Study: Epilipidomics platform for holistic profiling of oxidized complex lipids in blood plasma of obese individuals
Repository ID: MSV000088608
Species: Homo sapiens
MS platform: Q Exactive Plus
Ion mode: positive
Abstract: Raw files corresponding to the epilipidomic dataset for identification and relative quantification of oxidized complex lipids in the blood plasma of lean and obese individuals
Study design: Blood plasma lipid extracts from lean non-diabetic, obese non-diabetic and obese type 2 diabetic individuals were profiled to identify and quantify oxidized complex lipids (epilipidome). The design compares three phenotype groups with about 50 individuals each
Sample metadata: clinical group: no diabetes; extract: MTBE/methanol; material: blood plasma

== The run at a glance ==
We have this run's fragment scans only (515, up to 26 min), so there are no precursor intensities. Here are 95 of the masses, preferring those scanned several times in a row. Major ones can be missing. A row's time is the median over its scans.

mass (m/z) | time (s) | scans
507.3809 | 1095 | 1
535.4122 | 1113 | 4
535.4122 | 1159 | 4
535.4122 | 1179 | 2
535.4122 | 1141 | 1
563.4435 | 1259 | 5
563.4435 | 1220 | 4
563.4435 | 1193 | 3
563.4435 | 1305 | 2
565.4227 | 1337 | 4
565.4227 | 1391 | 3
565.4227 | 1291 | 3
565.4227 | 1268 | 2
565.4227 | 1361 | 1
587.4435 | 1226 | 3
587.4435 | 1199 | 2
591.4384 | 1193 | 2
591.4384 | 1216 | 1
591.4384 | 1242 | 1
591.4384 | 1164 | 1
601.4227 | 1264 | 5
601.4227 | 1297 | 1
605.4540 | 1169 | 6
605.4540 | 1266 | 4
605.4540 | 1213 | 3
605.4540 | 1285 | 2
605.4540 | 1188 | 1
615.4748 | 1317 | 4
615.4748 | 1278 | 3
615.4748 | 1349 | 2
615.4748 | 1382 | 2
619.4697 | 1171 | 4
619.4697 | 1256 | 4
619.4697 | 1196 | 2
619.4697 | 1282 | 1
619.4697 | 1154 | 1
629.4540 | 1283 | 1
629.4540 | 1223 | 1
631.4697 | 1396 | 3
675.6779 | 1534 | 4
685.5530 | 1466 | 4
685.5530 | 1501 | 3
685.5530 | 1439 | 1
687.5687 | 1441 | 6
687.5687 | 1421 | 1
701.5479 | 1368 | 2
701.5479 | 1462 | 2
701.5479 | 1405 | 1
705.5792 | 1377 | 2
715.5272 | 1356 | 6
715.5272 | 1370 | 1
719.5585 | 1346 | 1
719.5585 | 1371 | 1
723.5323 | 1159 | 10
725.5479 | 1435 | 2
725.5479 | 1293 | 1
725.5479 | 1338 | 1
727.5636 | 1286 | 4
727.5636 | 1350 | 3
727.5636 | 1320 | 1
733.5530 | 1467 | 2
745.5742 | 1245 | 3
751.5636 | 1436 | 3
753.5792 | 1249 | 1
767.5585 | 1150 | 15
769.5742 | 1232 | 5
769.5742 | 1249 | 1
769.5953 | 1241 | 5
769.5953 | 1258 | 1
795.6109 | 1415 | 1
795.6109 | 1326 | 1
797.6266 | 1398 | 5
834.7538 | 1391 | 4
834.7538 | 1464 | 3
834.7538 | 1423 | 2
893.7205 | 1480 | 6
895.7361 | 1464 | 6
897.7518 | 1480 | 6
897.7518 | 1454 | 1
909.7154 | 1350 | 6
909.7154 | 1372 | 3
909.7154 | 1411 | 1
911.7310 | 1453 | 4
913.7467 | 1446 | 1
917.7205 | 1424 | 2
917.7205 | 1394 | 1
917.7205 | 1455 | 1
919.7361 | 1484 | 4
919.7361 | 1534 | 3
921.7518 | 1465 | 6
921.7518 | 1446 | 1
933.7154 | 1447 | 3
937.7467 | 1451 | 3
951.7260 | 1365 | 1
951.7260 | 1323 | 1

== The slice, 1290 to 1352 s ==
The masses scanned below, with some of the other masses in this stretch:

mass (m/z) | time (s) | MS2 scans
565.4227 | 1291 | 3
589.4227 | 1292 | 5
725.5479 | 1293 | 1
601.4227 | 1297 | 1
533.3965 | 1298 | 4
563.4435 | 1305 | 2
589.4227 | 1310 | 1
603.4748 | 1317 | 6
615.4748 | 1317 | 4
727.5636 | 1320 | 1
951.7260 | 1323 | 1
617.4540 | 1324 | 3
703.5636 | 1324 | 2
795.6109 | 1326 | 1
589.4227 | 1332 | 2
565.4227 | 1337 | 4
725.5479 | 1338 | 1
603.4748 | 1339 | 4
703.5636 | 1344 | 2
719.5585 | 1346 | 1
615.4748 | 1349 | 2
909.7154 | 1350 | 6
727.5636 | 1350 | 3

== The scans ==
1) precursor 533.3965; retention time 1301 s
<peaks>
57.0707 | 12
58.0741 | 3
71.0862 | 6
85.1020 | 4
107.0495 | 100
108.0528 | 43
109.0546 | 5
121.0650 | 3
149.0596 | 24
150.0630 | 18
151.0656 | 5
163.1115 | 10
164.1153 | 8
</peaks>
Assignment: Fragments with one fitting formula: 107.0495 C7H7O+, 71.0862 C5H11+. No formula scored well. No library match.

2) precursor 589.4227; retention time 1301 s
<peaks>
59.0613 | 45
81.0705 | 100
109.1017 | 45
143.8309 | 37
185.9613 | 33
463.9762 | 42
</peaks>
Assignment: Best ion formula, uncertain: C32H62O7P+. A better scan would help confirm this.

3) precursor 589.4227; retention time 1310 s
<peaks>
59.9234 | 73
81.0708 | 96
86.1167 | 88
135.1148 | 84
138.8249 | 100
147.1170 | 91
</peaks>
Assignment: Best ion formula, uncertain: C32H62O7P+. A better scan would help confirm this.

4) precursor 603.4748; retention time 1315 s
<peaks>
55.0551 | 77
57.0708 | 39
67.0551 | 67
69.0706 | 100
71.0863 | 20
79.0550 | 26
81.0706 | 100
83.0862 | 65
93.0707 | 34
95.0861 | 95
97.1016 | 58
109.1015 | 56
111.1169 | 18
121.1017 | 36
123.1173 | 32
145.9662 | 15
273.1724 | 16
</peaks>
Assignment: Formula candidates: C34H68O6P+, score 0.61. Top candidate: [M+H]+ of C34H67O6P. Under C34H68O6P+: assigned ions: 123.1173 C9H15+, 121.1017 C9H13+, 111.1169 C8H15+, 109.1015 C8H13+, 97.1016 C7H13+, 95.0861 C7H11+, 93.0707 C7H9+, 83.0862 C6H11+, 81.0706 C6H9+, 79.0550 C6H7+, 71.0863 C5H11+, 69.0706 C5H9+, 67.0551 C5H7+, 57.0708 C4H9+, 55.0551 C4H7+. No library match.

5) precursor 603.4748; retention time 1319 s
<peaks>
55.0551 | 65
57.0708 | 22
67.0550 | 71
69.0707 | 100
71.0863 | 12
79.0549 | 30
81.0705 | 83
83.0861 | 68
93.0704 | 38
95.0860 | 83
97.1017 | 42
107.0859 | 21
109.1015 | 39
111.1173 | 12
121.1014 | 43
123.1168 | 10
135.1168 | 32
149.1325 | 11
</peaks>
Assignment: Fragments with one fitting formula: 121.1014 C9H13+, 111.1173 C8H15+, 109.1015 C8H13+, 107.0859 C8H11+, 97.1017 C7H13+, 95.0860 C7H11+, 93.0704 C7H9+, 83.0861 C6H11+, 81.0705 C6H9+, 79.0549 C6H7+, 71.0863 C5H11+. No formula scored well. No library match.

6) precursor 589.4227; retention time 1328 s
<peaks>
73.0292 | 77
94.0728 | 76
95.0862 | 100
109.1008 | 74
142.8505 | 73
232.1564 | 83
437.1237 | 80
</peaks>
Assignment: Best ion formula, uncertain: C32H62O7P+.

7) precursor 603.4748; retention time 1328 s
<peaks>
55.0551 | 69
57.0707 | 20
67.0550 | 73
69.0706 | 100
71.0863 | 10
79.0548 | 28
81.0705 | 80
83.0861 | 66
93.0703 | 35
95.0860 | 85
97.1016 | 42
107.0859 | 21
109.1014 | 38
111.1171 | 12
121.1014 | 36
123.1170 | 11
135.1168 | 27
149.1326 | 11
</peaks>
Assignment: Fragments with one fitting formula: 149.1326 C11H17+, 123.1170 C9H15+, 121.1014 C9H13+, 111.1171 C8H15+, 109.1014 C8H13+, 107.0859 C8H11+, 97.1016 C7H13+, 95.0860 C7H11+, 93.0703 C7H9+, 83.0861 C6H11+, 81.0705 C6H9+, 79.0548 C6H7+, 69.0706 C5H9+. Formula candidates: C34H68O6P+, score 0.43. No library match.

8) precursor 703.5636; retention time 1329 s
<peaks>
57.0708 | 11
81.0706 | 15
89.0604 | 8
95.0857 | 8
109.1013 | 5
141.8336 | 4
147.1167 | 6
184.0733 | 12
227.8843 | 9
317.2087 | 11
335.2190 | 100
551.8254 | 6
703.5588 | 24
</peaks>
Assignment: Best ion formula, uncertain: C45H76NaO4+.

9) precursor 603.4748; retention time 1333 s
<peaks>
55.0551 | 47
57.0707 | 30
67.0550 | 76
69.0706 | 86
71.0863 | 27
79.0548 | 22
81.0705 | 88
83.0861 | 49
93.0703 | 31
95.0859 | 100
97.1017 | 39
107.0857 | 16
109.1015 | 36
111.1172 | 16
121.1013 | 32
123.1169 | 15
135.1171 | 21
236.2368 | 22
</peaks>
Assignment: Fragments with one fitting formula: 135.1171 C10H15+, 123.1169 C9H15+, 121.1013 C9H13+, 111.1172 C8H15+, 109.1015 C8H13+, 107.0857 C8H11+, 97.1017 C7H13+, 95.0859 C7H11+, 93.0703 C7H9+, 83.0861 C6H11+, 81.0705 C6H9+, 79.0548 C6H7+, 71.0863 C5H11+, 69.0706 C5H9+. No formula scored well. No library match.

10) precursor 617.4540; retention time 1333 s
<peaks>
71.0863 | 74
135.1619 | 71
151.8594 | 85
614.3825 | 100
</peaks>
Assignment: Best ion formula, uncertain: C34H66O7P+. A better scan would help confirm this. Much of the strong signal is not assigned to this ion.

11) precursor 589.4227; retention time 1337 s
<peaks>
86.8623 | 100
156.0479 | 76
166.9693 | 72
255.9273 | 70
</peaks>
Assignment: Best ion formula, uncertain: C32H62O7P+. A better scan would help confirm this.

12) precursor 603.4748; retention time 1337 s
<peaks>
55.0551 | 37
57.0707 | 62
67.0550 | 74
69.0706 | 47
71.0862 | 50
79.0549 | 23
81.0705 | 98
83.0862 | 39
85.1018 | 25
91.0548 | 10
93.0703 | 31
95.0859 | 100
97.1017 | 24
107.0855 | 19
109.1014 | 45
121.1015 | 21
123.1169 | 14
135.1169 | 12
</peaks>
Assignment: Fragments with one fitting formula: 123.1169 C9H15+, 121.1015 C9H13+, 109.1014 C8H13+, 97.1017 C7H13+, 95.0859 C7H11+, 93.0703 C7H9+, 91.0548 C7H7+, 85.1018 C6H13+, 83.0862 C6H11+, 81.0705 C6H9+, 79.0549 C6H7+, 71.0862 C5H11+, 69.0706 C5H9+. No formula scored well. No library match.

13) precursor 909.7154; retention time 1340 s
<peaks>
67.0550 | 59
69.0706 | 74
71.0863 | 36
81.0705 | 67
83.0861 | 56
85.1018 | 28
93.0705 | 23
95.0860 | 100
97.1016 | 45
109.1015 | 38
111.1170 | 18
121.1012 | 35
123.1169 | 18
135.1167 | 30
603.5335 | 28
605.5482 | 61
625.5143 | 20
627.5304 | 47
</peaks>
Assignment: Best ion formula, uncertain: C55H98NaO8+.
Annotated peaks:
m/z 603.5335 C37H72NaO4+
m/z 135.1167 C10H15+
m/z 123.1169 C9H15+
m/z 121.1012 C9H13+
m/z 111.1170 C8H15+
m/z 109.1015 C8H13+
m/z 97.1016 C7H13+
m/z 95.0860 C7H11+
m/z 93.0705 C7H9+
m/z 85.1018 C6H13+
m/z 83.0861 C6H11+
m/z 81.0705 C6H9+
m/z 71.0863 C5H11+
m/z 69.0706 C5H9+
m/z 67.0550 C5H7+

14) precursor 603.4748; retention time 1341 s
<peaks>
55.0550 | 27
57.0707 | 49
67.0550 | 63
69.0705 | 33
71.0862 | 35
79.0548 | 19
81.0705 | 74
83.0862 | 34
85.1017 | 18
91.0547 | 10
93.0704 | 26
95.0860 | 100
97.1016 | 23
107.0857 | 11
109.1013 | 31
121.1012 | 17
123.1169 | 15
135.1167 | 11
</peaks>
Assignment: Fragments with one fitting formula: 123.1169 C9H15+, 109.1013 C8H13+, 107.0857 C8H11+, 97.1016 C7H13+, 95.0860 C7H11+, 93.0704 C7H9+, 91.0547 C7H7+, 85.1017 C6H13+, 83.0862 C6H11+, 81.0705 C6H9+, 79.0548 C6H7+, 71.0862 C5H11+, 69.0705 C5H9+, 67.0550 C5H7+. Formula candidates: C34H68O6P+, score 0.48. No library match.

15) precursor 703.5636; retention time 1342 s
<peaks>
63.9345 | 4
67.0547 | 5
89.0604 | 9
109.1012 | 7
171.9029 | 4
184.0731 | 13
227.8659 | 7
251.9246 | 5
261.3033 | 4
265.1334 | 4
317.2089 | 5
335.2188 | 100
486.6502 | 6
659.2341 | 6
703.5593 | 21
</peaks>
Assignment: Best ion formula, uncertain: C45H76NaO4+. A better scan would help confirm this.

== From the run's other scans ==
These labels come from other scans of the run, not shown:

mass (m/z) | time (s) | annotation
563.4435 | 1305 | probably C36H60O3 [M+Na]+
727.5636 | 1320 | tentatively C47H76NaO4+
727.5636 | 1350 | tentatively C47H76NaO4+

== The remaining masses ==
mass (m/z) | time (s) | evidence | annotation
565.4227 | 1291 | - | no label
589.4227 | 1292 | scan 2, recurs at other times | tentatively C32H62O7P+ (perhaps background, or a peak's tail)
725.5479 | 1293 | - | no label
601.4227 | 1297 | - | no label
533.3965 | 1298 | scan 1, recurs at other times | no label (perhaps background, or a peak's tail)
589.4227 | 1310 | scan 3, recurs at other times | tentatively C32H62O7P+ (perhaps background, or a peak's tail)
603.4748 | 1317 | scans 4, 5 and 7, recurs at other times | no label (perhaps background, or a peak's tail)
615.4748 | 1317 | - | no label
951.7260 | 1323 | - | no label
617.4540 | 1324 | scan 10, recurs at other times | tentatively C34H66O7P+ (the spectrum may be mixed) (perhaps background, or a peak's tail)
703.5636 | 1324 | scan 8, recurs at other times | tentatively C45H76NaO4+ (perhaps background, or a peak's tail)
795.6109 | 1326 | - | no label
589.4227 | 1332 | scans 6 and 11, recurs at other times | tentatively C32H62O7P+ (perhaps background, or a peak's tail)
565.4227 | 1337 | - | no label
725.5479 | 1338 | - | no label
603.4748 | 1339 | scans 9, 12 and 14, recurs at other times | no label (perhaps background, or a peak's tail)
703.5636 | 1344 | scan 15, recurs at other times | tentatively C45H76NaO4+ (perhaps background, or a peak's tail)
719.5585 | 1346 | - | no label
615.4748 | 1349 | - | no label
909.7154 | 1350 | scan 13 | tentatively C55H98NaO8+